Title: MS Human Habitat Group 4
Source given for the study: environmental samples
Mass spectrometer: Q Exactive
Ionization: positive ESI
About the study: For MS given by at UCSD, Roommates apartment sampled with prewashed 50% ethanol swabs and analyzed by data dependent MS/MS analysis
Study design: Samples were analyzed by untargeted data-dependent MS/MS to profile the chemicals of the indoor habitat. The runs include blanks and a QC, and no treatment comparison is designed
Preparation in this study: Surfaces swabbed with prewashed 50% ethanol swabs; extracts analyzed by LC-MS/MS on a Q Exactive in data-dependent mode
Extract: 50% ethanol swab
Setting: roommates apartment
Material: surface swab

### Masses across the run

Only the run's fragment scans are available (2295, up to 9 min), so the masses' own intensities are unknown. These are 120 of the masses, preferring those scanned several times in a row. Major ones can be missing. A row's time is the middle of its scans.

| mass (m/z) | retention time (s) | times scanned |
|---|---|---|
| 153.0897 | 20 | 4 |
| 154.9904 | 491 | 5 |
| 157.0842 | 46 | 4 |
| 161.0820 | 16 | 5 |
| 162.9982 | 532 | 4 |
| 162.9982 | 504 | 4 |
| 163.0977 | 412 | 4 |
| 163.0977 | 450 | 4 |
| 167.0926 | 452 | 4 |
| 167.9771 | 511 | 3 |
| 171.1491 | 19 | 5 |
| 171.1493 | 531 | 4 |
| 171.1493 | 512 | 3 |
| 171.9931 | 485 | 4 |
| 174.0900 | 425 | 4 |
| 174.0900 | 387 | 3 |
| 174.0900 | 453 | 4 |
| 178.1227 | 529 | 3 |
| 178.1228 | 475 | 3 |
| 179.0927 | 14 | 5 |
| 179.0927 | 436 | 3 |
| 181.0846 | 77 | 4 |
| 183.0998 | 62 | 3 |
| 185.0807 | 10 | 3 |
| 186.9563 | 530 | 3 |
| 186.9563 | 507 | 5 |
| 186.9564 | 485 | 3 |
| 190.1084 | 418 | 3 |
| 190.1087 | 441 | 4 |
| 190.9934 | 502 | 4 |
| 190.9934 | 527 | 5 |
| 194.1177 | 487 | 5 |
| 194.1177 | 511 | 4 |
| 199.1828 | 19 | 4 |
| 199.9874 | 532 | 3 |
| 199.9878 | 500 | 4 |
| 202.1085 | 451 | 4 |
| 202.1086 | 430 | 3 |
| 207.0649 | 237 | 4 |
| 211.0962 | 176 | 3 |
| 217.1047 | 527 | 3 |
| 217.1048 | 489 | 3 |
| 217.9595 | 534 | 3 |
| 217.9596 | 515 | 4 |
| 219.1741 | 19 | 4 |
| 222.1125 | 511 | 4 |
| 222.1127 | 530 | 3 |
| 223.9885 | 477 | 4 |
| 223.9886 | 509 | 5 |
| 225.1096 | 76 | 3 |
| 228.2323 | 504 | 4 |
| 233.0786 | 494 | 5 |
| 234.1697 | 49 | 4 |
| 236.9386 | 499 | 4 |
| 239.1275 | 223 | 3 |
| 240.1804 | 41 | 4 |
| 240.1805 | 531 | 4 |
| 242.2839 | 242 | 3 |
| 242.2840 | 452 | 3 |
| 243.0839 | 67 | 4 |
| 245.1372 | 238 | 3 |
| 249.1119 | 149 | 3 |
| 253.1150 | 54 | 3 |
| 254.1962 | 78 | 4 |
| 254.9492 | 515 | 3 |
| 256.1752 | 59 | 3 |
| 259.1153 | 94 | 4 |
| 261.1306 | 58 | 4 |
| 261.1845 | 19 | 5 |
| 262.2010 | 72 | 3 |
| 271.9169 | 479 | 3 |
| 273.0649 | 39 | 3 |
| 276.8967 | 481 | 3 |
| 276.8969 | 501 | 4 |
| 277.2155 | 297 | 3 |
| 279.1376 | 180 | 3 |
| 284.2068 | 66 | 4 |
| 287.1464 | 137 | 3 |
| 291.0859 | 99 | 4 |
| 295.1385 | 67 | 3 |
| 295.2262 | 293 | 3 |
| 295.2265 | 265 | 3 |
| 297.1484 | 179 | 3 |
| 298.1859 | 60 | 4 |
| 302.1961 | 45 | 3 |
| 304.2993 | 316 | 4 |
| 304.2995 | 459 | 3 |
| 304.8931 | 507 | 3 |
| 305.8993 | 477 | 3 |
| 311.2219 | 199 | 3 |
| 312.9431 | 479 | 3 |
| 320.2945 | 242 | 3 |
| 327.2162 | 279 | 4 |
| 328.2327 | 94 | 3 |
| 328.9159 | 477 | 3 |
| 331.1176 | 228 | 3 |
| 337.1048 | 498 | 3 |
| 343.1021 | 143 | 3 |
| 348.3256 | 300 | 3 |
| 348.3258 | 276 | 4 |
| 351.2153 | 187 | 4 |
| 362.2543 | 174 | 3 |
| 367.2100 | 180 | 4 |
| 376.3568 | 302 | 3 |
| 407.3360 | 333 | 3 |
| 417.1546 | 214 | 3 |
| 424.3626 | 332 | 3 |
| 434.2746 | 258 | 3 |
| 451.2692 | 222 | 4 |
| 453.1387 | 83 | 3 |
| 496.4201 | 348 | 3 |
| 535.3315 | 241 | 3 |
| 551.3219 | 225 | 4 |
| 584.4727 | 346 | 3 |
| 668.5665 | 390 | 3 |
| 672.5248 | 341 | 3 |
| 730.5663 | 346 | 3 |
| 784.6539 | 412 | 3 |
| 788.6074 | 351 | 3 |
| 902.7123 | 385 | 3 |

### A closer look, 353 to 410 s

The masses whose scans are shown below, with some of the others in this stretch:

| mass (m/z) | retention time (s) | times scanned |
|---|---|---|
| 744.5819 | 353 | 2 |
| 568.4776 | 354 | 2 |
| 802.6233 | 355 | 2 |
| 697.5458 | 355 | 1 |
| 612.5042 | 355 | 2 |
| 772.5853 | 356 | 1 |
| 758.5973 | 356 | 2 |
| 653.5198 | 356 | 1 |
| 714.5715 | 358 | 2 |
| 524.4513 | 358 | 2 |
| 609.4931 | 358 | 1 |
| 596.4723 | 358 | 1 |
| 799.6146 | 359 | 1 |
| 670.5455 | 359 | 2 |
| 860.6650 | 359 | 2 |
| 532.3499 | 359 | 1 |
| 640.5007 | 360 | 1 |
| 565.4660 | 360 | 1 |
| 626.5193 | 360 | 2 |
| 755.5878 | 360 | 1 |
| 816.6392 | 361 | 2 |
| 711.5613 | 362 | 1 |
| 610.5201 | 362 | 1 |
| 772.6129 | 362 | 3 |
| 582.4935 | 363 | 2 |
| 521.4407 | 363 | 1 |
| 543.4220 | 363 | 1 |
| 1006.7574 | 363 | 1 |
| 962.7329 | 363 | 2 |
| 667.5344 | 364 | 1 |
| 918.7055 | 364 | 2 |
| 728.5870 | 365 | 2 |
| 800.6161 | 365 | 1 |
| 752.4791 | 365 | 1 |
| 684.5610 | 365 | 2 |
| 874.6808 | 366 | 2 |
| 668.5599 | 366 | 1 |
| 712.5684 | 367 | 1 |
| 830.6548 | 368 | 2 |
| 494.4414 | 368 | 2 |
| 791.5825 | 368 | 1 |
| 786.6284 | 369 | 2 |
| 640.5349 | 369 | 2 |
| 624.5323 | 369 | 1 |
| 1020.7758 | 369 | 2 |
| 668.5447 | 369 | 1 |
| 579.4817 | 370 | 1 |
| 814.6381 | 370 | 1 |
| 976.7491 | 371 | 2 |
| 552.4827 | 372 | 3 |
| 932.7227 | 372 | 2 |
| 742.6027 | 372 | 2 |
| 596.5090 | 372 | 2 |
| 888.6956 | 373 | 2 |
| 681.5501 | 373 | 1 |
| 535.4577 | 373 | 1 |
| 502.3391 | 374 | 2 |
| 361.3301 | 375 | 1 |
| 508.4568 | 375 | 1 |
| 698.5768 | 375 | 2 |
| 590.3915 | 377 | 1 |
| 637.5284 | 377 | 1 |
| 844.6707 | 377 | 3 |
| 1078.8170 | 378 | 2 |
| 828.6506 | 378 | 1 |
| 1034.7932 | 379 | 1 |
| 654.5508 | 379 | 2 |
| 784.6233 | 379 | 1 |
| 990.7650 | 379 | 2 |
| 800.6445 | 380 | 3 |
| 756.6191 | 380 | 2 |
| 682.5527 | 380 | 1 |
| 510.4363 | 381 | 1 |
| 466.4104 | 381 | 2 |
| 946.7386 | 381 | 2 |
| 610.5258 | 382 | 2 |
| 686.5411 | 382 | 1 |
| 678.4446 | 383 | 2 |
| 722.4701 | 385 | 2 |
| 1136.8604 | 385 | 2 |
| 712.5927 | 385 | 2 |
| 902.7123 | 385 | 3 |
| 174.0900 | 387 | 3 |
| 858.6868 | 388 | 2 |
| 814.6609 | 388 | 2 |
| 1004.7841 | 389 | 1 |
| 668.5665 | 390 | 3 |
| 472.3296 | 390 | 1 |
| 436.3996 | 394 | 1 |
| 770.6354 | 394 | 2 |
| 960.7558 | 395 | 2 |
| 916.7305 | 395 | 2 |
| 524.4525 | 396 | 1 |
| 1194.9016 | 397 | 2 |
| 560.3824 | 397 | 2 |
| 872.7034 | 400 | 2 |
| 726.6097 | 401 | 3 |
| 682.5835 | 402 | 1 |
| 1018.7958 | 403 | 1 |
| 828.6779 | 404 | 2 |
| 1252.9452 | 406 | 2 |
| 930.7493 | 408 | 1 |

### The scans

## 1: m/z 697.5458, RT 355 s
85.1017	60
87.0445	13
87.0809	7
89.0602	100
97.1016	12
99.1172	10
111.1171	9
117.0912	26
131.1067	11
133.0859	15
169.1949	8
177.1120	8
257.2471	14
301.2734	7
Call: Tentatively CCCCCCCCCCCCCCCCCOCCOCCOCCOCCOCCOCCOCCOCCOCCOCCO or a related isomer (C37H76O11, [M+H]+). Likely class: Organooxygen compounds.
Peak assignments:
- 301.2734 C18H37O3+
- 257.2471 C16H33O2+
- 169.1949 C12H25+
- 131.1067 C7H15O2+
- 117.0912 C6H13O2+
- 111.1171 C8H15+
- 99.1172 C7H15+
- 97.1016 C7H13+
- 87.0809 C5H11O+
- 87.0445 C4H7O2+
- 85.1017 C6H13+

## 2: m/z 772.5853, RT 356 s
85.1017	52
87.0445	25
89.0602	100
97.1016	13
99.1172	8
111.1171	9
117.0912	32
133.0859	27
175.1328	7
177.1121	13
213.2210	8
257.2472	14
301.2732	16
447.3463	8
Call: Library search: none. No confident formula. Low-mass fragments fit 111.1171 C8H15+, 99.1172 C7H15+, 97.1016 C7H13+, 89.0602 C4H9O2+, 87.0445 C4H7O2+, 85.1017 C6H13+. Commonly read as 89.0602 (polyethylene glycol unit), though other structures fit.

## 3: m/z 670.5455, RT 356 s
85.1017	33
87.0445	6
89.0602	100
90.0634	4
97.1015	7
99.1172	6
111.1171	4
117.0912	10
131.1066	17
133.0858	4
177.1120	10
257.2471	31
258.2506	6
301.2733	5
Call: Tentatively CCCCCCCCCCCCCCOCC(C)OCC(C)OCC(C)OCCOCCOCCOCCOCCOCCO or a related isomer (C35H72O10, [M+NH4]+). Likely class: Organooxygen compounds.
Peak assignments:
- 301.2733 C18H37O3+
- 257.2471 C16H33O2+
- 131.1066 C7H15O2+
- 117.0912 C6H13O2+
- 111.1171 C8H15+
- 99.1172 C7H15+
- 97.1015 C7H13+
- 87.0445 C4H7O2+
- 85.1017 C6H13+

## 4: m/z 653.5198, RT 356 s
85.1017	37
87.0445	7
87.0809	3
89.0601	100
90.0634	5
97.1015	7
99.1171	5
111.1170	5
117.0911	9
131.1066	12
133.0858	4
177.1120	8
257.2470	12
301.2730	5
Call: Elutes with scan 3, and together they fit one molecule, C35H72O10, as [M+NH4]+ there and [M+H]+ here. The ion is then C35H73O10+.
Peak assignments:
- 301.2730 C18H37O3+
- 257.2470 C16H33O2+
- 131.1066 C7H15O2+
- 117.0911 C6H13O2+
- 111.1170 C8H15+
- 99.1171 C7H15+
- 97.1015 C7H13+
- 87.0445 C4H7O2+
- 85.1017 C6H13+

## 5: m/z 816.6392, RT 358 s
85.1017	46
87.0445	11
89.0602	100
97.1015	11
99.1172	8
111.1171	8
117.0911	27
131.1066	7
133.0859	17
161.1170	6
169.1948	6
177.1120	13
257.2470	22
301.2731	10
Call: Tentatively CCCCCCCCCCCCCOCCOCCOCCOCCOCCOCCOCCOCCOCCOCCOCCOCCOCCCCC or a related isomer (C42H86O13, [M+NH4]+). Likely class: Organooxygen compounds.
Peak assignments:
- 301.2731 C18H37O3+
- 257.2470 C16H33O2+
- 177.1120 C8H17O4+
- 169.1948 C12H25+
- 161.1170 C8H17O3+
- 131.1066 C7H15O2+
- 117.0911 C6H13O2+
- 111.1171 C8H15+
- 99.1172 C7H15+
- 97.1015 C7H13+
- 89.0602 C4H9O2+
- 87.0445 C4H7O2+
- 85.1017 C6H13+

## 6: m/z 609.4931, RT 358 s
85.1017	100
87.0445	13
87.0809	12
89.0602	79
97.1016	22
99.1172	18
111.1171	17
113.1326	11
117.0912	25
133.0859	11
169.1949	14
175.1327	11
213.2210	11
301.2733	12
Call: Tentatively CCCCCCCCCCCCOCC(C)OCC(C)OCC(C)OCC(C)OCC(C)OCCOCCOCCO or a related isomer (C33H68O9, [M+H]+). Likely class: Organooxygen compounds.
Peak assignments:
- 301.2733 C18H37O3+
- 213.2210 C14H29O+
- 175.1327 C9H19O3+
- 169.1949 C12H25+
- 117.0912 C6H13O2+
- 113.1326 C8H17+
- 111.1171 C8H15+
- 99.1172 C7H15+
- 97.1016 C7H13+
- 87.0809 C5H11O+
- 87.0445 C4H7O2+
- 85.1017 C6H13+

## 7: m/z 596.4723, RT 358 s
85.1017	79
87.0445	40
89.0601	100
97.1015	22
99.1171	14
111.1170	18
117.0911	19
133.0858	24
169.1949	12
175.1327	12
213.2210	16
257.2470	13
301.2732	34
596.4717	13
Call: C31H66NO9+; most likely C31H62O9 as [M+NH4]+. No structure assigned.
Possible structures for C31H62O9 [M+NH4]+ (probability):
- C=CCOCCOCCOCCOCCOCCOCCOCCOCCOCCCCCCCCCCCC (0.49)
- CCCCCCCCCCCCOCCOCCOCCOCCOCCOCCOCCOC1CCCCO1 (0.03)
- other (0.48)
Peak assignments:
- 596.4717 C31H66NO9+ (precursor)
- 301.2732 C18H37O3+
- 257.2470 C16H33O2+
- 213.2210 C14H29O+
- 175.1327 C9H19O3+
- 169.1949 C12H25+
- 117.0911 C6H13O2+
- 111.1170 C8H15+
- 99.1171 C7H15+
- 97.1015 C7H13+
- 87.0445 C4H7O2+
- 85.1017 C6H13+

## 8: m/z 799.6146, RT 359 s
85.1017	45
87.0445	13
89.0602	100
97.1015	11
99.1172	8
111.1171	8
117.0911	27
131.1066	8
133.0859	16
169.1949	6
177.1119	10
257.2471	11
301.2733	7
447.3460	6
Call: Comes out with scan 5, and together they fit one molecule, C42H86O13, as [M+NH4]+ there and [M+H]+ here. The ion is then C42H87O13+.
Peak assignments:
- 301.2733 C18H37O3+
- 257.2471 C16H33O2+
- 177.1119 C8H17O4+
- 169.1949 C12H25+
- 131.1066 C7H15O2+
- 117.0911 C6H13O2+
- 111.1171 C8H15+
- 99.1172 C7H15+
- 97.1015 C7H13+
- 89.0602 C4H9O2+
- 87.0445 C4H7O2+
- 85.1017 C6H13+

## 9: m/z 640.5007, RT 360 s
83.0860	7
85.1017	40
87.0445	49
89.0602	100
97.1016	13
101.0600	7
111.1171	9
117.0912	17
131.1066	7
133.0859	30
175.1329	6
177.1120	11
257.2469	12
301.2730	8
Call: Tentatively C=CCOCCOCCOCCOCCOCCOCCOCCOCCOCCOCCCCCCCCCCCC or a related isomer (C33H66O10, [M+NH4]+).
Peak assignments:
- 301.2730 C18H37O3+
- 257.2469 C16H33O2+
- 177.1120 C8H17O4+
- 175.1329 C9H19O3+
- 131.1066 C7H15O2+
- 117.0912 C6H13O2+
- 111.1171 C8H15+
- 101.0600 C5H9O2+
- 97.1016 C7H13+
- 89.0602 C4H9O2+
- 87.0445 C4H7O2+
- 85.1017 C6H13+
- 83.0860 C6H11+

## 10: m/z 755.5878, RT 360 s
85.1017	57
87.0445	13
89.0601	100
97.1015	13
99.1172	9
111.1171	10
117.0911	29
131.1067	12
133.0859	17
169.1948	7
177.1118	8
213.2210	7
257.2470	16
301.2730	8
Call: C40H83O12+; most likely C40H82O12 as [M+H]+. No structure assigned. Likely class: Organooxygen compounds.
Peak assignments:
- 301.2730 C18H37O3+
- 257.2470 C16H33O2+
- 213.2210 C14H29O+
- 177.1118 C8H17O4+
- 169.1948 C12H25+
- 131.1067 C7H15O2+
- 117.0911 C6H13O2+
- 111.1171 C8H15+
- 99.1172 C7H15+
- 97.1015 C7H13+
- 89.0601 C4H9O2+
- 87.0445 C4H7O2+
- 85.1017 C6H13+

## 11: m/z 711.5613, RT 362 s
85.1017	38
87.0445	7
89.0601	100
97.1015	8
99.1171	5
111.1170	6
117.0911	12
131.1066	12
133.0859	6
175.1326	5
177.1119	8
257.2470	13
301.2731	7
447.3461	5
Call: C38H79O11+; most likely C38H78O11 as [M+H]+. No structure assigned. Likely class: Organooxygen compounds.
Possible structures for C38H78O11 [M+H]+ (probability):
- CCCCCCCCCCCCOCCOCCOCCOCCOCCOCCOCCOCCOCCOCCOCCCCCC (0.15)
- CCCCCCCCCCCCOCC(C)OCC(C)OCC(C)OCC(C)OCC(C)OCC(C)OCCOCCOCCOCCO (0.15)
- CCCCCCCCCCCCCCCCCCOCCOCCOCCOCCOCCOCCOCCOCCOCCOCCO (0.10)
- other (0.60)
Peak assignments:
- 301.2731 C18H37O3+
- 257.2470 C16H33O2+
- 175.1326 C9H19O3+
- 131.1066 C7H15O2+
- 117.0911 C6H13O2+
- 111.1170 C8H15+
- 99.1171 C7H15+
- 97.1015 C7H13+
- 87.0445 C4H7O2+
- 85.1017 C6H13+

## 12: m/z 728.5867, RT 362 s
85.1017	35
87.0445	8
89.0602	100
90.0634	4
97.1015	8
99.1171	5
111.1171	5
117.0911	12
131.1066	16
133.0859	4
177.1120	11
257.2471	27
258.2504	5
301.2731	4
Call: Elutes with scan 11, and together they fit one molecule, C38H78O11, as [M+H]+ there and [M+NH4]+ here. Tentatively CCCCCCCCCCCCOCC(C)OCC(C)OCC(C)OCC(C)OCC(C)OCC(C)OCCOCCOCCOCCO or a related isomer (C38H78O11, [M+NH4]+). Likely class: Organooxygen compounds.
Peak assignments:
- 301.2731 C18H37O3+
- 257.2471 C16H33O2+
- 131.1066 C7H15O2+
- 117.0911 C6H13O2+
- 111.1171 C8H15+
- 99.1171 C7H15+
- 97.1015 C7H13+
- 87.0445 C4H7O2+
- 85.1017 C6H13+

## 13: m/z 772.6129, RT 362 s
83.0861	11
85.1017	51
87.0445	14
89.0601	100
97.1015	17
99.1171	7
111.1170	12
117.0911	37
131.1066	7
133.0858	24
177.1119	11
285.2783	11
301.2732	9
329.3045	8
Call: Elutes with scan 10, and the two masses fit one molecule, C40H82O12, as [M+H]+ there and [M+NH4]+ here. Tentatively CCCCCCCCCCCCCCCCCCOCCOCCOCCOCCOCCOCCOCCOCCOCCOCCOCCO or a related isomer (C40H82O12, [M+NH4]+). Likely class: Organooxygen compounds.
Peak assignments:
- 329.3045 C20H41O3+
- 301.2732 C18H37O3+
- 285.2783 C18H37O2+
- 177.1119 C8H17O4+
- 131.1066 C7H15O2+
- 117.0911 C6H13O2+
- 111.1170 C8H15+
- 99.1171 C7H15+
- 97.1015 C7H13+
- 89.0601 C4H9O2+
- 87.0445 C4H7O2+
- 85.1017 C6H13+
- 83.0861 C6H11+

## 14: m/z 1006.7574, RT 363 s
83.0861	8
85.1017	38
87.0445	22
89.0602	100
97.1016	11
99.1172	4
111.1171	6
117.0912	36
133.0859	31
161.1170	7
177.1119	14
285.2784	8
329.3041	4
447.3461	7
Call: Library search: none. No confident formula. Low-mass fragments fit 111.1171 C8H15+, 97.1016 C7H13+, 89.0602 C4H9O2+, 87.0445 C4H7O2+, 85.1017 C6H13+, 83.0861 C6H11+. Commonly read as 89.0602 (polyethylene glycol unit), though other structures fit.

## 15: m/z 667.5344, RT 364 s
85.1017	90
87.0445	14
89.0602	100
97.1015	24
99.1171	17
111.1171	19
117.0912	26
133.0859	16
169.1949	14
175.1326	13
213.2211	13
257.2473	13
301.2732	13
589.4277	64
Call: C36H75O10+; most likely C36H74O10 as [M+H]+. No structure assigned. Likely class: Organooxygen compounds.
Possible structures for C36H74O10 [M+H]+ (probability):
- CCCCCCCCCCCCOCC(C)OCC(C)OCC(C)OCC(C)OCC(C)OCC(C)OCCOCCOCCO (0.07)
- CCCCCCCCCCCCOCCOCCOCCOCCOCCOCCOCCOCCOCCOCCCCCC (0.04)
- CCCCCCCCCCCCOCCOCCOCCOC(C)COC(C)COC(C)COC(C)COC(C)COC(C)CO (0.04)
- other (0.85)
Peak assignments:
- 301.2732 C18H37O3+
- 257.2473 C16H33O2+
- 213.2211 C14H29O+
- 175.1326 C9H19O3+
- 169.1949 C12H25+
- 117.0912 C6H13O2+
- 111.1171 C8H15+
- 99.1171 C7H15+
- 97.1015 C7H13+
- 87.0445 C4H7O2+
- 85.1017 C6H13+

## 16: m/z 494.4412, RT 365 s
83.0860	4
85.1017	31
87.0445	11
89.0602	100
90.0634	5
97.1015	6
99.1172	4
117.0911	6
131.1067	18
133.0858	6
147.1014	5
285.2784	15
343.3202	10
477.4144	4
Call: Tentatively CCCCCCCCCCCCCCOCC(C)OCC(C)OCC(C)OCCOCCO or a related isomer (C27H56O6, [M+NH4]+).
Possible structures for C27H56O6 [M+NH4]+ (probability):
- CCCCCCCCCCCCCCOCC(C)OCC(C)OCC(C)OCCOCCO (0.25)
- CCCCCCCCCCCCCCOCCOCCOCC(C)OCCOCCOCC (in silico) (0.04)
- other (0.71)
Peak assignments:
- 147.1014 C7H15O3+
- 131.1067 C7H15O2+
- 117.0911 C6H13O2+
- 99.1172 C7H15+
- 97.1015 C7H13+
- 87.0445 C4H7O2+
- 85.1017 C6H13+
- 83.0860 C6H11+

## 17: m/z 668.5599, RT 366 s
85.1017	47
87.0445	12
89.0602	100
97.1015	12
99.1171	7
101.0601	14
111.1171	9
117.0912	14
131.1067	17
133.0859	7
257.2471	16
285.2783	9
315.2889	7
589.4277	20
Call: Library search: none. Ranked ion formulas (unconfirmed): C43H74NO4+, score 0.69. The first would be C43H70O4 as [M+NH4]+. Assuming C43H74NO4+: fragments: 315.2889 C19H39O3+, 285.2783 C18H37O2+, 257.2471 C16H33O2+, 131.1067 C7H15O2+, 117.0912 C6H13O2+, 111.1171 C8H15+, 101.0601 C5H9O2+, 99.1171 C7H15+, 97.1015 C7H13+, 87.0445 C4H7O2+, 85.1017 C6H13+.

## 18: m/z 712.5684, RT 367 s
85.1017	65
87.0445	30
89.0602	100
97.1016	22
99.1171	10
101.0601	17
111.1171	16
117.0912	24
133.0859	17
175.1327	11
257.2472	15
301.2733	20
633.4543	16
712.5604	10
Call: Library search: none. No confident formula. Low-mass fragments fit 111.1171 C8H15+, 101.0601 C5H9O2+, 99.1171 C7H15+, 97.1016 C7H13+, 89.0602 C4H9O2+, 87.0445 C4H7O2+, 85.1017 C6H13+. Commonly read as 89.0602 (polyethylene glycol unit), though other structures fit.

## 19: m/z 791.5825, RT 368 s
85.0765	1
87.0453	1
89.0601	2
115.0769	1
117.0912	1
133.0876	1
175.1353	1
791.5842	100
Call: Best ion formula, uncertain: C41H84NaO12+. This ion alone may not settle the call.

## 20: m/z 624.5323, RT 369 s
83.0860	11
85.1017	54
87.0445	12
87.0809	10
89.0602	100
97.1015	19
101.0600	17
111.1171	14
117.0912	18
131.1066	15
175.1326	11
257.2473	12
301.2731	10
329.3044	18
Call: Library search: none. Ranked ion formulas (unconfirmed): C41H70NO3+, score 0.44. Low-mass fragments fit 111.1171 C8H15+, 101.0600 C5H9O2+, 97.1015 C7H13+, 89.0602 C4H9O2+, 87.0809 C5H11O+, 87.0445 C4H7O2+, 85.1017 C6H13+, 83.0860 C6H11+. Commonly read as 89.0602 (polyethylene glycol unit), though other structures fit.

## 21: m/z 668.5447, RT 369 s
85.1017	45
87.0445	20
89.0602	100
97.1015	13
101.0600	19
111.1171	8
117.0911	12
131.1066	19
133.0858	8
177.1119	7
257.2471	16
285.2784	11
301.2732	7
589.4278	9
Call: Best ion formula, uncertain: C39H74NO7+.
Peak assignments:
- 301.2732 C18H37O3+
- 285.2784 C18H37O2+
- 257.2471 C16H33O2+
- 131.1066 C7H15O2+
- 117.0911 C6H13O2+
- 111.1171 C8H15+
- 101.0600 C5H9O2+
- 97.1015 C7H13+
- 87.0445 C4H7O2+
- 85.1017 C6H13+

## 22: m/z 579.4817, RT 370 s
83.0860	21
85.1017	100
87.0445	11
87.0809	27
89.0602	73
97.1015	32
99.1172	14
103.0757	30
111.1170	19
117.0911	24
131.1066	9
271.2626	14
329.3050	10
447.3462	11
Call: Tentatively CCCCCCCCCCCCCCOCC(C)OCC(C)OCC(C)OCC(C)OCCOCCOCCO or a related isomer (C32H66O8, [M+H]+). Likely class: Organooxygen compounds.
Possible structures for C32H66O8 [M+H]+ (probability):
- CCCCCCCCCCCCCCOCC(C)OCC(C)OCC(C)OCC(C)OCCOCCOCCO (0.38)
- CCCCCCCCCCCCCOCC(C)OCC(C)OCC(C)OCC(C)OCC(C)OCCOCCO (0.08)
- other (0.54)
Peak assignments:
- 329.3050 C20H41O3+
- 271.2626 C17H35O2+
- 131.1066 C7H15O2+
- 117.0911 C6H13O2+
- 111.1170 C8H15+
- 103.0757 C5H11O2+
- 99.1172 C7H15+
- 97.1015 C7H13+
- 87.0809 C5H11O+
- 87.0445 C4H7O2+
- 85.1017 C6H13+
- 83.0860 C6H11+

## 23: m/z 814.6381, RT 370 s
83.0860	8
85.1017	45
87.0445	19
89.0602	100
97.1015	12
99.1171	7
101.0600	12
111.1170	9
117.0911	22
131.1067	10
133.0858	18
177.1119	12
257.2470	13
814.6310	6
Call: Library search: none. No confident formula. Low-mass fragments fit 111.1170 C8H15+, 101.0600 C5H9O2+, 99.1171 C7H15+, 97.1015 C7H13+, 89.0602 C4H9O2+, 87.0445 C4H7O2+, 85.1017 C6H13+, 83.0860 C6H11+. Commonly read as 89.0602 (polyethylene glycol unit), though other structures fit.

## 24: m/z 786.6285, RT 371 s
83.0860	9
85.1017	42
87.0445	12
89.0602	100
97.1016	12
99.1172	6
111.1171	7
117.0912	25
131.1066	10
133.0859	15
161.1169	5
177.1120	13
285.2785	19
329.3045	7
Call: Tentatively CCCCCCCCCCCCCCOCC(C)OCC(C)OCC(C)OCC(C)OCC(C)OCCOCCOCCOCCOCCOCCO or a related isomer (C41H84O12, [M+NH4]+). Likely class: Organooxygen compounds.
Possible structures for C41H84O12 [M+NH4]+ (probability):
- CCCCCCCCCCCCCCOCC(C)OCC(C)OCC(C)OCC(C)OCC(C)OCCOCCOCCOCCOCCOCCO (0.12)
- other (0.88)
Peak assignments:
- 329.3045 C20H41O3+
- 285.2785 C18H37O2+
- 161.1169 C8H17O3+
- 131.1066 C7H15O2+
- 117.0912 C6H13O2+
- 111.1171 C8H15+
- 99.1172 C7H15+
- 97.1016 C7H13+
- 87.0445 C4H7O2+
- 85.1017 C6H13+
- 83.0860 C6H11+

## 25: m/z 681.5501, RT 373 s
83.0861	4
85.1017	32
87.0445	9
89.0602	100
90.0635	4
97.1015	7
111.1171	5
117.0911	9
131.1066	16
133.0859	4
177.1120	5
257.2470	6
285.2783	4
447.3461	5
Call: Best ion formula, uncertain: C37H77O10+. This ion alone may not settle the call.
Peak assignments:
- 285.2783 C18H37O2+
- 257.2470 C16H33O2+
- 131.1066 C7H15O2+
- 117.0911 C6H13O2+
- 111.1171 C8H15+
- 97.1015 C7H13+
- 87.0445 C4H7O2+
- 85.1017 C6H13+
- 83.0861 C6H11+

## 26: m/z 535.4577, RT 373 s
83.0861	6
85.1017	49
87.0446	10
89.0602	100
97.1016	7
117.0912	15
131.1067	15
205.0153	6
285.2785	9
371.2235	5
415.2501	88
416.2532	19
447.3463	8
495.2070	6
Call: Best ion formula, uncertain: C30H63O7+. The call may need more than this one scan.
Possible structures for C30H62O7 [M+H]+ (probability):
- CCCCCCCCCCCCCCCCCCOCCOCCOCCOCCOCCOCCO (0.21)
- other (0.79)
Peak assignments:
- 285.2785 C18H37O2+
- 131.1067 C7H15O2+
- 117.0912 C6H13O2+
- 97.1016 C7H13+
- 87.0446 C4H7O2+
- 85.1017 C6H13+
- 83.0861 C6H11+

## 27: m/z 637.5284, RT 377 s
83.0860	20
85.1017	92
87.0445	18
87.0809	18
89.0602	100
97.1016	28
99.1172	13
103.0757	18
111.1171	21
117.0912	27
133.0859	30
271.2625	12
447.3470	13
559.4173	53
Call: Best ion formula, uncertain: C35H73O9+. This ion alone may not settle the call.
Peak assignments:
- 271.2625 C17H35O2+
- 117.0912 C6H13O2+
- 111.1171 C8H15+
- 103.0757 C5H11O2+
- 99.1172 C7H15+
- 97.1016 C7H13+
- 87.0809 C5H11O+
- 87.0445 C4H7O2+
- 85.1017 C6H13+
- 83.0860 C6H11+

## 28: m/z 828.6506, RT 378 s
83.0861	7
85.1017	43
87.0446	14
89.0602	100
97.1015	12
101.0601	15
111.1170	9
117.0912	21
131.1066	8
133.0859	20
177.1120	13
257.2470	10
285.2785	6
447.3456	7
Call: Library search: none. No confident formula. Low-mass fragments fit 111.1170 C8H15+, 101.0601 C5H9O2+, 97.1015 C7H13+, 89.0602 C4H9O2+, 87.0446 C4H7O2+, 85.1017 C6H13+, 83.0861 C6H11+. Commonly read as 89.0602 (polyethylene glycol unit), though other structures fit.

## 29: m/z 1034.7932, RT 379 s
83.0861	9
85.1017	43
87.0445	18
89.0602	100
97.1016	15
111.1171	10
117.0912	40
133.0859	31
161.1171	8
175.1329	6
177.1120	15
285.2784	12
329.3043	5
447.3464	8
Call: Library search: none. No confident formula. Low-mass fragments fit 111.1171 C8H15+, 97.1016 C7H13+, 89.0602 C4H9O2+, 87.0445 C4H7O2+, 85.1017 C6H13+, 83.0861 C6H11+. Commonly read as 89.0602 (polyethylene glycol unit), though other structures fit.

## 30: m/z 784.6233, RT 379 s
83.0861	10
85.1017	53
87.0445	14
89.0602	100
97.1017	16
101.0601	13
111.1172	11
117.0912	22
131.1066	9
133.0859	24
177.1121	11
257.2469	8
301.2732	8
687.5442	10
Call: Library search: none. No confident formula. Low-mass fragments fit 111.1172 C8H15+, 101.0601 C5H9O2+, 97.1017 C7H13+, 89.0602 C4H9O2+, 87.0445 C4H7O2+, 85.1017 C6H13+, 83.0861 C6H11+. Commonly read as 89.0602 (polyethylene glycol unit), though other structures fit.

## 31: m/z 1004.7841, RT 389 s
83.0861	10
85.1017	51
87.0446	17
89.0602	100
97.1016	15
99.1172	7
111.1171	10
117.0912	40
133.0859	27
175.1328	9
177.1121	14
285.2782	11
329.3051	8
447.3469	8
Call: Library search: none. No confident formula. Low-mass fragments fit 111.1171 C8H15+, 99.1172 C7H15+, 97.1016 C7H13+, 89.0602 C4H9O2+, 87.0446 C4H7O2+, 85.1017 C6H13+, 83.0861 C6H11+. Commonly read as 89.0602 (polyethylene glycol unit), though other structures fit.

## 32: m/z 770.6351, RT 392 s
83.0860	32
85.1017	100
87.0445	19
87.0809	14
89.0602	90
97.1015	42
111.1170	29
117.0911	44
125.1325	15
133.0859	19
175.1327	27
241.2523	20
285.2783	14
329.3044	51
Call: Best ion formula, uncertain: C41H88NO11+.
Peak assignments:
- 329.3044 C20H41O3+
- 285.2783 C18H37O2+
- 241.2523 C16H33O+
- 175.1327 C9H19O3+
- 125.1325 C9H17+
- 117.0911 C6H13O2+
- 111.1170 C8H15+
- 97.1015 C7H13+
- 87.0809 C5H11O+
- 87.0445 C4H7O2+
- 85.1017 C6H13+
- 83.0860 C6H11+

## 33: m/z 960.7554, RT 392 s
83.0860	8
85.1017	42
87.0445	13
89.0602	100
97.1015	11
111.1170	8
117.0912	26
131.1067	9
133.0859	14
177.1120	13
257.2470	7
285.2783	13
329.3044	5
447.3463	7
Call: Best ion formula, uncertain: C50H106NO15+.
Peak assignments:
- 447.3463 C28H47O4+
- 329.3044 C20H41O3+
- 285.2783 C18H37O2+
- 257.2470 C16H33O2+
- 177.1120 C8H17O4+
- 131.1067 C7H15O2+
- 117.0912 C6H13O2+
- 111.1170 C8H15+
- 97.1015 C7H13+
- 89.0602 C4H9O2+
- 87.0445 C4H7O2+
- 85.1017 C6H13+
- 83.0860 C6H11+

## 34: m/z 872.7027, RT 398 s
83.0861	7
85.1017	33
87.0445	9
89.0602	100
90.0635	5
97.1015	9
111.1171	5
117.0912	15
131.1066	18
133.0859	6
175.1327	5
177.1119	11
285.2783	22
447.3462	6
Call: C46H98NO13+; most likely C46H94O13 as [M+NH4]+. No structure assigned. Likely class: Organooxygen compounds.
Possible structures for C46H94O13 [M+NH4]+ (probability):
- CCCCCCCCCCCCCCCCOCCOCCOCCOCCOCCOCCOCCOCCOCCOCCOCCOCCOCCCCCC (0.08)
- CCCCCCCCCCCCCCCCOCC(C)OCC(C)OCC(C)OCC(C)OCC(C)OCC(C)OCCOCCOCCOCCOCCOCCO (in silico) (0.04)
- other (0.88)
Peak assignments:
- 447.3462 C28H47O4+
- 285.2783 C18H37O2+
- 175.1327 C9H19O3+
- 131.1066 C7H15O2+
- 117.0912 C6H13O2+
- 111.1171 C8H15+
- 97.1015 C7H13+
- 87.0445 C4H7O2+
- 85.1017 C6H13+
- 83.0861 C6H11+

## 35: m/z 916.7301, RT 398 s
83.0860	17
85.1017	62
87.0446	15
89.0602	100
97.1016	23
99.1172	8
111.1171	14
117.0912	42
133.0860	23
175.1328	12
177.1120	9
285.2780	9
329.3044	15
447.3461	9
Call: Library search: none. No confident formula. Low-mass fragments fit 111.1171 C8H15+, 99.1172 C7H15+, 97.1016 C7H13+, 89.0602 C4H9O2+, 87.0446 C4H7O2+, 85.1017 C6H13+, 83.0860 C6H11+. Commonly read as 89.0602 (polyethylene glycol unit), though other structures fit.

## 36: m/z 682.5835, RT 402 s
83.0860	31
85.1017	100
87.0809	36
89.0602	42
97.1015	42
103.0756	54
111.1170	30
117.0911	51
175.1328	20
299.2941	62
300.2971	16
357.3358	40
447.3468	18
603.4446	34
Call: Best ion formula, uncertain: C37H80NO9+.
Peak assignments:
- 357.3358 C22H45O3+
- 299.2941 C19H39O2+
- 175.1328 C9H19O3+
- 117.0911 C6H13O2+
- 111.1170 C8H15+
- 103.0756 C5H11O2+
- 97.1015 C7H13+
- 87.0809 C5H11O+
- 85.1017 C6H13+
- 83.0860 C6H11+

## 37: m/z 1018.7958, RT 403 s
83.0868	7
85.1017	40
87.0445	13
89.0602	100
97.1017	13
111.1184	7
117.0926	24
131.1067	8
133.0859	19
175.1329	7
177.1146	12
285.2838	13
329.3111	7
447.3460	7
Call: C53H112NO16+; most likely C53H108O16 as [M+NH4]+. No structure assigned.
Peak assignments:
- 447.3460 C28H47O4+
- 177.1146 C11H15NO+•
- 175.1329 C9H19O3+
- 131.1067 C7H15O2+
- 97.1017 C7H13+
- 89.0602 C4H9O2+
- 87.0445 C4H7O2+
- 85.1017 C6H13+

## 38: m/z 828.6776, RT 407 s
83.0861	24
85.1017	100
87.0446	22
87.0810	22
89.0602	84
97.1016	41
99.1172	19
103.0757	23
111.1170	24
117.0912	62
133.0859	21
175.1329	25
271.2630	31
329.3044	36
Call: Best ion formula, uncertain: C44H94NO12+.
Peak assignments:
- 329.3044 C20H41O3+
- 271.2630 C17H35O2+
- 175.1329 C9H19O3+
- 117.0912 C6H13O2+
- 111.1170 C8H15+
- 103.0757 C5H11O2+
- 99.1172 C7H15+
- 97.1016 C7H13+
- 87.0810 C5H11O+
- 87.0446 C4H7O2+
- 85.1017 C6H13+
- 83.0861 C6H11+

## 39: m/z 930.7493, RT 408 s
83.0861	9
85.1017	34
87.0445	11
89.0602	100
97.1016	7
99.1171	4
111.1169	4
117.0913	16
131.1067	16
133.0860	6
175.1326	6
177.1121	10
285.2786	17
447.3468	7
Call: Best ion formula, uncertain: C49H104NO14+.
Peak assignments:
- 447.3468 C28H47O4+
- 285.2786 C18H37O2+
- 175.1326 C9H19O3+
- 131.1067 C7H15O2+
- 117.0913 C6H13O2+
- 111.1169 C8H15+
- 99.1171 C7H15+
- 97.1016 C7H13+
- 87.0445 C4H7O2+
- 85.1017 C6H13+
- 83.0861 C6H11+

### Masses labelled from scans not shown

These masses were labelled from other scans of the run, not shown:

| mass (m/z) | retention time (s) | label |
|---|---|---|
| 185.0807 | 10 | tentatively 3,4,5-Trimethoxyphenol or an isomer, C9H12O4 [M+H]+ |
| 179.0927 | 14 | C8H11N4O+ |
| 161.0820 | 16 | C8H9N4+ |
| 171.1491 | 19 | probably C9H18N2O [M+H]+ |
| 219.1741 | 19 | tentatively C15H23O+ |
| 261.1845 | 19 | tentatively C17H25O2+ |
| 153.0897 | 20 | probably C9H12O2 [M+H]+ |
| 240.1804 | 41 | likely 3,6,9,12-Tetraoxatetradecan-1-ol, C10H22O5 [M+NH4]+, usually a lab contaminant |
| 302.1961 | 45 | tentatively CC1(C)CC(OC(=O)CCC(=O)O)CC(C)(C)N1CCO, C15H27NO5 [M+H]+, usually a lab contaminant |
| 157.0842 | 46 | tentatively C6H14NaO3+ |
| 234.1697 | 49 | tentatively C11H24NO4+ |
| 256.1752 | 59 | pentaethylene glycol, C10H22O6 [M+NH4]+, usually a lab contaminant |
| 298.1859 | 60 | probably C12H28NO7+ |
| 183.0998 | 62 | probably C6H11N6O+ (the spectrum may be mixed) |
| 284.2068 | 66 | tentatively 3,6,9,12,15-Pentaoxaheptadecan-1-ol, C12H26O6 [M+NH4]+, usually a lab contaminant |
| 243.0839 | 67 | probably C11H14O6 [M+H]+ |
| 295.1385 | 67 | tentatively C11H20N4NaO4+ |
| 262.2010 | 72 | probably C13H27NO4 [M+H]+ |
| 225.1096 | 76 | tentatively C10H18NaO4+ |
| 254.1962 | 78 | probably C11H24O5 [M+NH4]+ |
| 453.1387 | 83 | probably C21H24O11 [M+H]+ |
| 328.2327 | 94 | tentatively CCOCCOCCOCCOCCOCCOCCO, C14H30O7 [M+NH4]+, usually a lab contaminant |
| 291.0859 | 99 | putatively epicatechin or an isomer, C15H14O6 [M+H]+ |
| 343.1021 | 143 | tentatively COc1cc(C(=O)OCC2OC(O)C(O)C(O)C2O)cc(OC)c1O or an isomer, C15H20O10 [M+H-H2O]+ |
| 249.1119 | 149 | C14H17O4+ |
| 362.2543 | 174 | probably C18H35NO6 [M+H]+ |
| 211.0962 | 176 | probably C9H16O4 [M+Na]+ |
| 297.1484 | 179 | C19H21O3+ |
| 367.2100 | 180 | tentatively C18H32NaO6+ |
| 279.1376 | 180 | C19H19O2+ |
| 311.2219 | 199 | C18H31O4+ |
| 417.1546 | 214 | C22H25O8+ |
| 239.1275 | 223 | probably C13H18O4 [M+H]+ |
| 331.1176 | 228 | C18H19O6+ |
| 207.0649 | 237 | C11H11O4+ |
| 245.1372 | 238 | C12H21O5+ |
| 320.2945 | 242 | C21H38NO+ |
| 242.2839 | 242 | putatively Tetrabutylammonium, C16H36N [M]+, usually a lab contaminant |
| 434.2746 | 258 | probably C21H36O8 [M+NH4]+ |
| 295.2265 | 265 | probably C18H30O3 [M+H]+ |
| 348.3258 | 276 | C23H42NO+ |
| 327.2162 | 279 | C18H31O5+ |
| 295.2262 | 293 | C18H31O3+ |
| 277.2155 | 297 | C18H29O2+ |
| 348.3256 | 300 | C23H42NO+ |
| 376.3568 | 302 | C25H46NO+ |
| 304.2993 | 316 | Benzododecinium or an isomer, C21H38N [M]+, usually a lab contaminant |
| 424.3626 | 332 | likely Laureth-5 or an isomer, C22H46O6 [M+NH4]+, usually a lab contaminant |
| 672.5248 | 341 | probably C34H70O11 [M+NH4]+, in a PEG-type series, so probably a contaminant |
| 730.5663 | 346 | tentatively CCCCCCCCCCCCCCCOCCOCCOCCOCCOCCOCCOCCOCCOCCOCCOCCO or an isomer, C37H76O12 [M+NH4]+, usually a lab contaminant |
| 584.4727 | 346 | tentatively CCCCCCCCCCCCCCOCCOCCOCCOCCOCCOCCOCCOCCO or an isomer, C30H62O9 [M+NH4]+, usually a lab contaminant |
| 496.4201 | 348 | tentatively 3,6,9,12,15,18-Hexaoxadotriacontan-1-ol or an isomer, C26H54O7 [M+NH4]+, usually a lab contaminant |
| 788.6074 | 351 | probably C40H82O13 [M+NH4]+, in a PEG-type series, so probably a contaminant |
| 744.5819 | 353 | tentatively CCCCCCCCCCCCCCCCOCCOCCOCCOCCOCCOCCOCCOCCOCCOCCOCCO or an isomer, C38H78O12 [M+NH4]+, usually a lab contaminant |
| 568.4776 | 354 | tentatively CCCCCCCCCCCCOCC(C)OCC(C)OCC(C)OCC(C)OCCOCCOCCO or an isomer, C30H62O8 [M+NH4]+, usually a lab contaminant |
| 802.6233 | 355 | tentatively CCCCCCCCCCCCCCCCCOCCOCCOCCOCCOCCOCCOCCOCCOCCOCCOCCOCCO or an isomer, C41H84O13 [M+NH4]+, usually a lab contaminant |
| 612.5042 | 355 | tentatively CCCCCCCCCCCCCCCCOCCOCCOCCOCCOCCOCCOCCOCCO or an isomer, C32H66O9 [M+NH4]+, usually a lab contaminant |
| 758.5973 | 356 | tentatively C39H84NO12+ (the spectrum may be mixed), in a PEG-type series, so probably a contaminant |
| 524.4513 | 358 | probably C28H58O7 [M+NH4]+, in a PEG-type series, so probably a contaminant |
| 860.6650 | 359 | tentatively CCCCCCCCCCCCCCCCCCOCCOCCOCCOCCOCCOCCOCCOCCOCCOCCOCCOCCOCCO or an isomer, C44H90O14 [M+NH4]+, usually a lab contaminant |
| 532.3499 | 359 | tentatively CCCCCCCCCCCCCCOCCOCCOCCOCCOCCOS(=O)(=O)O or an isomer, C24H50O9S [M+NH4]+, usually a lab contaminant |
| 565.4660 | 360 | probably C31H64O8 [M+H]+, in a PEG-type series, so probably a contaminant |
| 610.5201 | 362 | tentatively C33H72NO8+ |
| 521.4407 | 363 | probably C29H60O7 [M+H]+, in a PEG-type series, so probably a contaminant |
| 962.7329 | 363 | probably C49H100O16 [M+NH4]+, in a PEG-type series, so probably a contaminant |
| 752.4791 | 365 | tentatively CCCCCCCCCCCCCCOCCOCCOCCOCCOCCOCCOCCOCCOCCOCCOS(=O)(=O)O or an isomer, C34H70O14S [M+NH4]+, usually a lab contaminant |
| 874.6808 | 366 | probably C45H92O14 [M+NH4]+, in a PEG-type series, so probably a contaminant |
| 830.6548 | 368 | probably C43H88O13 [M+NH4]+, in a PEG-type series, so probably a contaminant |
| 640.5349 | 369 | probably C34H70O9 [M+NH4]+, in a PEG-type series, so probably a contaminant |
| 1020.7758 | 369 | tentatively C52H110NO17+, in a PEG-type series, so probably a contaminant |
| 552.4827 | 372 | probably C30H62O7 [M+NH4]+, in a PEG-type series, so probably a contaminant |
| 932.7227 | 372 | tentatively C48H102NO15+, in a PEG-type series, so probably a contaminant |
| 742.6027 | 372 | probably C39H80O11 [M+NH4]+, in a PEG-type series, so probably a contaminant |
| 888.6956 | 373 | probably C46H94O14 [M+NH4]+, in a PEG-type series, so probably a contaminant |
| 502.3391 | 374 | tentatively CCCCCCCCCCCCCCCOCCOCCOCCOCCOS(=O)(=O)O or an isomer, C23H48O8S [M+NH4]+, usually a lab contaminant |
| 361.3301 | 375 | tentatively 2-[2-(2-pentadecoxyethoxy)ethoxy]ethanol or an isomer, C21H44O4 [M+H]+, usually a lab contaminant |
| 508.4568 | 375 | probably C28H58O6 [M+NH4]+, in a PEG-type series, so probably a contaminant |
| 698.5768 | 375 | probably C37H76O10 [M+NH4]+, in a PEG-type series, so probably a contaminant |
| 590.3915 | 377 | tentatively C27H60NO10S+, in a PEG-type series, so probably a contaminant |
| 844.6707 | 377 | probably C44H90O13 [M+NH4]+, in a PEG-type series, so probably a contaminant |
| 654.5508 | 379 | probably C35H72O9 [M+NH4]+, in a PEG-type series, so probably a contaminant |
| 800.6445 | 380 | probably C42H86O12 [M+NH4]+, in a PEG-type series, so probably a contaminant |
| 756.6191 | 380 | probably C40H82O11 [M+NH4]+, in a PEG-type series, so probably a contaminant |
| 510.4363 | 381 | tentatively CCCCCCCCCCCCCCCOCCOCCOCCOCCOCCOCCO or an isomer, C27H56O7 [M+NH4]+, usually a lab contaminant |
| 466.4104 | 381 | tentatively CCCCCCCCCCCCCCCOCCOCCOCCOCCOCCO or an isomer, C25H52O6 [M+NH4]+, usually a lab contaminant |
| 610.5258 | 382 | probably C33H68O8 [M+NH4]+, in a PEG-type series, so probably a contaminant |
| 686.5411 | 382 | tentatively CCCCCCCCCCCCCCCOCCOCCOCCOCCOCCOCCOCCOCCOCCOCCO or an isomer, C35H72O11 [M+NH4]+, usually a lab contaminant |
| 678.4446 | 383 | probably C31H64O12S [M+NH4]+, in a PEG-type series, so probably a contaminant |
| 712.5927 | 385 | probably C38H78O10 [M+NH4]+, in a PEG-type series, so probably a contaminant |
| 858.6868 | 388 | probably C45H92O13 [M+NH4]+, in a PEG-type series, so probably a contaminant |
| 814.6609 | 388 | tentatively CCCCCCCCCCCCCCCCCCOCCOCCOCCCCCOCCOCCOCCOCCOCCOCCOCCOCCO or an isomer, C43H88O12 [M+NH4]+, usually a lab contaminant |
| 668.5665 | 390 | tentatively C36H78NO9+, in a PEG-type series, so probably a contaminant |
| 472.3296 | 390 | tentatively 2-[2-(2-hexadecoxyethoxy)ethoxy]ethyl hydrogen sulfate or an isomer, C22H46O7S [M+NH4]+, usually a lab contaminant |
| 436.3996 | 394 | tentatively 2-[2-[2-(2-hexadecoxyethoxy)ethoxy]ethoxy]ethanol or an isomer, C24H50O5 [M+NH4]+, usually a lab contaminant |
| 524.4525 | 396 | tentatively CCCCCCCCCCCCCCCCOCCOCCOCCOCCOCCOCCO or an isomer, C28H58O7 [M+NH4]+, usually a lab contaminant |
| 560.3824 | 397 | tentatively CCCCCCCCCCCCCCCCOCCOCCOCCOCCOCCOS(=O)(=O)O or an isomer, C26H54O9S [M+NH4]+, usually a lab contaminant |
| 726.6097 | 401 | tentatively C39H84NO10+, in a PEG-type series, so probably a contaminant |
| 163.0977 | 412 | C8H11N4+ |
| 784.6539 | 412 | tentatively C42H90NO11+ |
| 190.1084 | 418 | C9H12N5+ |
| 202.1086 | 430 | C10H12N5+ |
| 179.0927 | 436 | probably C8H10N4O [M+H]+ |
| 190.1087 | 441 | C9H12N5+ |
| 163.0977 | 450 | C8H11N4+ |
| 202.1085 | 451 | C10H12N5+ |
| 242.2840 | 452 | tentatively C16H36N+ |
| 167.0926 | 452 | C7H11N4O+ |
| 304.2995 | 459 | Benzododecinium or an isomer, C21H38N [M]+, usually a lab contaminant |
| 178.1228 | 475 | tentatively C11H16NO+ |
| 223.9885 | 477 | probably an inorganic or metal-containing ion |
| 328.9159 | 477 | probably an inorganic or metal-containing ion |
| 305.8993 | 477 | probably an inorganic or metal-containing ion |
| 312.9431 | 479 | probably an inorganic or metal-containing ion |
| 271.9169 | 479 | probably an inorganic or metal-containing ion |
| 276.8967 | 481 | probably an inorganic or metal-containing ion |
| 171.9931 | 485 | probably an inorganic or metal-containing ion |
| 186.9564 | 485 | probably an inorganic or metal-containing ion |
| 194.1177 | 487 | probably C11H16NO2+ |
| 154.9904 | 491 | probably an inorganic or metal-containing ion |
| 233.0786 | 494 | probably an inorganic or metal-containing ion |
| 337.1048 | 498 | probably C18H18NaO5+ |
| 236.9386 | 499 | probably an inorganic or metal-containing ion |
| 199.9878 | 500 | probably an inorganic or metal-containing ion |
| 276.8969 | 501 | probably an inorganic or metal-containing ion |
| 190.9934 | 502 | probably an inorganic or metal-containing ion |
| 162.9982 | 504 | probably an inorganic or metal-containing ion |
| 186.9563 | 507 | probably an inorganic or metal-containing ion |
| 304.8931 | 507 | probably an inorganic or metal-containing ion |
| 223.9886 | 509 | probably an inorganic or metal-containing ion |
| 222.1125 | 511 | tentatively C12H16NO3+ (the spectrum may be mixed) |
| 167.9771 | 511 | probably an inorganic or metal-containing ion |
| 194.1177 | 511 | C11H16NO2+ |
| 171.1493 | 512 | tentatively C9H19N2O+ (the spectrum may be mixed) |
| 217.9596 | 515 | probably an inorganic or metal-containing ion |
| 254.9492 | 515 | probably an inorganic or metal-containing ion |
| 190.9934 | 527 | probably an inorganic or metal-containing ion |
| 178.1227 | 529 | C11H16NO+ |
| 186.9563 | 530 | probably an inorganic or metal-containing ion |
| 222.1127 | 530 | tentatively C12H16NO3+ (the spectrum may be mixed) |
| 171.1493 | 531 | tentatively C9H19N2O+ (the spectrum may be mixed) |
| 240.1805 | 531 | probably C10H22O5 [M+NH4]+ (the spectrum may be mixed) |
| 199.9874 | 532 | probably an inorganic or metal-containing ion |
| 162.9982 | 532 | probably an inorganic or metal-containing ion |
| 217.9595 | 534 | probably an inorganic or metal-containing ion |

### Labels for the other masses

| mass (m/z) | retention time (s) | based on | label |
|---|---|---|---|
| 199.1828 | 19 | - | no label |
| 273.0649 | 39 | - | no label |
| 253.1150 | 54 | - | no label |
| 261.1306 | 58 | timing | probably [M+Na]+ of the molecule that gives 256.1752 (pentaethylene glycol), usually a lab contaminant |
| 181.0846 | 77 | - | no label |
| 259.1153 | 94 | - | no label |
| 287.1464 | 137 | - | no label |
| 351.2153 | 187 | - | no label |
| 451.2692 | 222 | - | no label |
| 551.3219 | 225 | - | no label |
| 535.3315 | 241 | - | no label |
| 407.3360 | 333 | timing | probably [M+H]+ of the molecule that gives 424.3626 (likely Laureth-5 or an isomer), usually a lab contaminant |
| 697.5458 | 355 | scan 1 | tentatively CCCCCCCCCCCCCCCCCOCCOCCOCCOCCOCCOCCOCCOCCOCCOCCO or an isomer, C37H76O11 [M+H]+, usually a lab contaminant |
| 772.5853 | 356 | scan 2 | no label |
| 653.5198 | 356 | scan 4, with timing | probably [M+H]+ of the molecule that gives 670.5455 (C35H72O10), usually a lab contaminant |
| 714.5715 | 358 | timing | probably [M+NH4]+ of the molecule that gives 697.5458 (C37H76O11), usually a lab contaminant |
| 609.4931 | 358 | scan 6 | tentatively CCCCCCCCCCCCOCC(C)OCC(C)OCC(C)OCC(C)OCC(C)OCCOCCOCCO or an isomer, C33H68O9 [M+H]+, usually a lab contaminant |
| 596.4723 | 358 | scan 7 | probably C31H62O9 [M+NH4]+ |
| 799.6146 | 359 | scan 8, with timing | probably [M+H]+ of the molecule that gives 816.6392 (C42H86O13), usually a lab contaminant |
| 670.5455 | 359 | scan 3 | tentatively CCCCCCCCCCCCCCOCC(C)OCC(C)OCC(C)OCCOCCOCCOCCOCCOCCO or an isomer, C35H72O10 [M+NH4]+, usually a lab contaminant |
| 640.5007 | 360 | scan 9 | tentatively C=CCOCCOCCOCCOCCOCCOCCOCCOCCOCCOCCCCCCCCCCCC or an isomer, C33H66O10 [M+NH4]+, usually a lab contaminant |
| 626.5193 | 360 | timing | probably [M+NH4]+ of the molecule that gives 609.4931 (C33H68O9), usually a lab contaminant |
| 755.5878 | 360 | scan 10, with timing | probably [M+H]+ of the molecule that gives 772.6129 (C40H82O12), usually a lab contaminant |
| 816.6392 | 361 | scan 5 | tentatively CCCCCCCCCCCCCOCCOCCOCCOCCOCCOCCOCCOCCOCCOCCOCCOCCOCCCCC or an isomer, C42H86O13 [M+NH4]+, usually a lab contaminant |
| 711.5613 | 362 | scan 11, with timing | probably [M+H]+ of the molecule that gives 728.5870 (C38H78O11), usually a lab contaminant |
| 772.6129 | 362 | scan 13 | tentatively CCCCCCCCCCCCCCCCCCOCCOCCOCCOCCOCCOCCOCCOCCOCCOCCOCCO or an isomer, C40H82O12 [M+NH4]+, usually a lab contaminant |
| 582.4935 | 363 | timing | probably [M+NH4]+ of the molecule that gives 565.4660 (C31H64O8), in a PEG-type series, so probably a contaminant |
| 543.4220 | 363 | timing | probably [M+Na]+ of the molecule that gives 521.4407 (C29H60O7), in a PEG-type series, so probably a contaminant |
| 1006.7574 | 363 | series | likely a PEG-type polymer or detergent, in a series 44.026 Da apart in neutral mass |
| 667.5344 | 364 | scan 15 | probably C36H74O10 [M+H]+ |
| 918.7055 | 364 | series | likely a PEG-type polymer or detergent, in a series 44.026 Da apart in neutral mass |
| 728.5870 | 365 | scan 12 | tentatively CCCCCCCCCCCCOCC(C)OCC(C)OCC(C)OCC(C)OCC(C)OCC(C)OCCOCCOCCOCCO or an isomer, C38H78O11 [M+NH4]+, usually a lab contaminant |
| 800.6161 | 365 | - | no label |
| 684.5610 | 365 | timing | probably [M+NH4]+ of the molecule that gives 667.5344 (C36H74O10) |
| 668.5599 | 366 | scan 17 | no label |
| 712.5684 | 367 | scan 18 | no label |
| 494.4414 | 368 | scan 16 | tentatively CCCCCCCCCCCCCCOCC(C)OCC(C)OCC(C)OCCOCCO or an isomer, C27H56O6 [M+NH4]+, usually a lab contaminant |
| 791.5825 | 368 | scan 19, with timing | probably [M+Na]+ of the molecule that gives 786.6284 (C41H84O12), usually a lab contaminant |
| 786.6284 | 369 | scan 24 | tentatively CCCCCCCCCCCCCCOCC(C)OCC(C)OCC(C)OCC(C)OCC(C)OCCOCCOCCOCCOCCOCCO or an isomer, C41H84O12 [M+NH4]+, usually a lab contaminant |
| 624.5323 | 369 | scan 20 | no label |
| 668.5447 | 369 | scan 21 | tentatively C39H74NO7+ |
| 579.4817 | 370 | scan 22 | tentatively CCCCCCCCCCCCCCOCC(C)OCC(C)OCC(C)OCC(C)OCCOCCOCCO or an isomer, C32H66O8 [M+H]+, usually a lab contaminant |
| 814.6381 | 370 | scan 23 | no label |
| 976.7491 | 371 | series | likely a PEG-type polymer or detergent, in a series 44.026 Da apart in neutral mass |
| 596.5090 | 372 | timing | probably [M+NH4]+ of the molecule that gives 579.4817 (C32H66O8), usually a lab contaminant |
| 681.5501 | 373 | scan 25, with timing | probably [M+H]+ of the molecule that gives 698.5768 (C37H76O10), in a PEG-type series, so probably a contaminant |
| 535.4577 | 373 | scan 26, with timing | probably [M+H]+ of the molecule that gives 552.4827 (C30H62O7), in a PEG-type series, so probably a contaminant |
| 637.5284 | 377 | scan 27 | tentatively C35H73O9+ |
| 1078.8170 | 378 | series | likely a PEG-type polymer or detergent, in a series 44.026 Da apart in neutral mass |
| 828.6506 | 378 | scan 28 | no label |
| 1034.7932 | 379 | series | likely a PEG-type polymer or detergent, in a series 44.026 Da apart in neutral mass |
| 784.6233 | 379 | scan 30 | no label |
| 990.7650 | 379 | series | likely a PEG-type polymer or detergent, in a series 44.026 Da apart in neutral mass |
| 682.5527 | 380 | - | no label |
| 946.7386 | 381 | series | likely a PEG-type polymer or detergent, in a series 44.026 Da apart in neutral mass |
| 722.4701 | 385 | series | likely a PEG-type polymer or detergent, in a series 44.026 Da apart in neutral mass |
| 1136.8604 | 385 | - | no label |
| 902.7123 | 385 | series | likely a PEG-type polymer or detergent, in a series 44.026 Da apart in neutral mass |
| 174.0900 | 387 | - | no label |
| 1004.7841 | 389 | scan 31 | no label |
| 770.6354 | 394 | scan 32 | tentatively C41H88NO11+, in a PEG-type series, so probably a contaminant |
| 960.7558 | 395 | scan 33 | tentatively C50H106NO15+ |
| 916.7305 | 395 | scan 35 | no label |
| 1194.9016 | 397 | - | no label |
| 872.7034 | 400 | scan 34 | probably C46H94O13 [M+NH4]+ |
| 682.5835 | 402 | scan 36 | tentatively C37H80NO9+, in a PEG-type series, so probably a contaminant |
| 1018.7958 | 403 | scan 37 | probably C53H108O16 [M+NH4]+ |
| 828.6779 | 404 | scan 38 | tentatively C44H94NO12+ |
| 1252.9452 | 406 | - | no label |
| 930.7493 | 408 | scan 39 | tentatively C49H104NO14+ |
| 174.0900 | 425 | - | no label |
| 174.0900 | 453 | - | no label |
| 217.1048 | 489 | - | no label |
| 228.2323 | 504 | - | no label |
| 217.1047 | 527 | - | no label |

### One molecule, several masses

- At 59 s, 2 masses probably come from one molecule, pentaethylene glycol (C10H22O6), usually a lab contaminant: 256.1752 [M+NH4]+ and 261.1306 [M+Na]+.
- At 332 s, 2 masses probably come from one molecule, likely Laureth-5 or an isomer (C22H46O6), usually a lab contaminant: 424.3626 [M+NH4]+ and 407.3360 [M+H]+.
- At 355 s, 2 masses probably come from one molecule, tentatively CCCCCCCCCCCCCCCCCOCCOCCOCCOCCOCCOCCOCCOCCOCCOCCO or an isomer (C37H76O11), usually a lab contaminant: 697.5458 [M+H]+ and 714.5715 [M+NH4]+.
- At 358 s, 2 masses probably come from one molecule, tentatively CCCCCCCCCCCCOCC(C)OCC(C)OCC(C)OCC(C)OCC(C)OCCOCCOCCO or an isomer (C33H68O9), usually a lab contaminant: 609.4931 [M+H]+ and 626.5193 [M+NH4]+.
- At 359 s, 2 masses probably come from one molecule, tentatively CCCCCCCCCCCCCCOCC(C)OCC(C)OCC(C)OCCOCCOCCOCCOCCOCCO or an isomer (C35H72O10), usually a lab contaminant: 670.5455 [M+NH4]+ and 653.5198 [M+H]+.
- At 360 s, 2 masses probably come from one molecule, C31H64O8, in a PEG-type series, so probably a contaminant: 565.4660 [M+H]+ and 582.4935 [M+NH4]+.
- At 361 s, 2 masses probably come from one molecule, tentatively CCCCCCCCCCCCCOCCOCCOCCOCCOCCOCCOCCOCCOCCOCCOCCOCCOCCCCC or an isomer (C42H86O13), usually a lab contaminant: 816.6392 [M+NH4]+ and 799.6146 [M+H]+.
- At 362 s, 2 masses probably come from one molecule, tentatively CCCCCCCCCCCCCCCCCCOCCOCCOCCOCCOCCOCCOCCOCCOCCOCCOCCO or an isomer (C40H82O12), usually a lab contaminant: 772.6129 [M+NH4]+ and 755.5878 [M+H]+.
- At 363 s, 2 masses probably come from one molecule, C29H60O7, in a PEG-type series, so probably a contaminant: 521.4407 [M+H]+ and 543.4220 [M+Na]+.
- At 364 s, 2 masses probably come from one molecule, C36H74O10: 667.5344 [M+H]+ and 684.5610 [M+NH4]+.
- At 365 s, 2 masses probably come from one molecule, tentatively CCCCCCCCCCCCOCC(C)OCC(C)OCC(C)OCC(C)OCC(C)OCC(C)OCCOCCOCCOCCO or an isomer (C38H78O11), usually a lab contaminant: 728.5870 [M+NH4]+ and 711.5613 [M+H]+.
- At 369 s, 2 masses probably come from one molecule, tentatively CCCCCCCCCCCCCCOCC(C)OCC(C)OCC(C)OCC(C)OCC(C)OCCOCCOCCOCCOCCOCCO or an isomer (C41H84O12), usually a lab contaminant: 786.6284 [M+NH4]+ and 791.5825 [M+Na]+.
- At 370 s, 2 masses probably come from one molecule, tentatively CCCCCCCCCCCCCCOCC(C)OCC(C)OCC(C)OCC(C)OCCOCCOCCO or an isomer (C32H66O8), usually a lab contaminant: 579.4817 [M+H]+ and 596.5090 [M+NH4]+.
- At 372 s, 2 masses probably come from one molecule, C30H62O7, in a PEG-type series, so probably a contaminant: 552.4827 [M+NH4]+ and 535.4577 [M+H]+.
- At 375 s, 2 masses probably come from one molecule, C37H76O10, in a PEG-type series, so probably a contaminant: 698.5768 [M+NH4]+ and 681.5501 [M+H]+.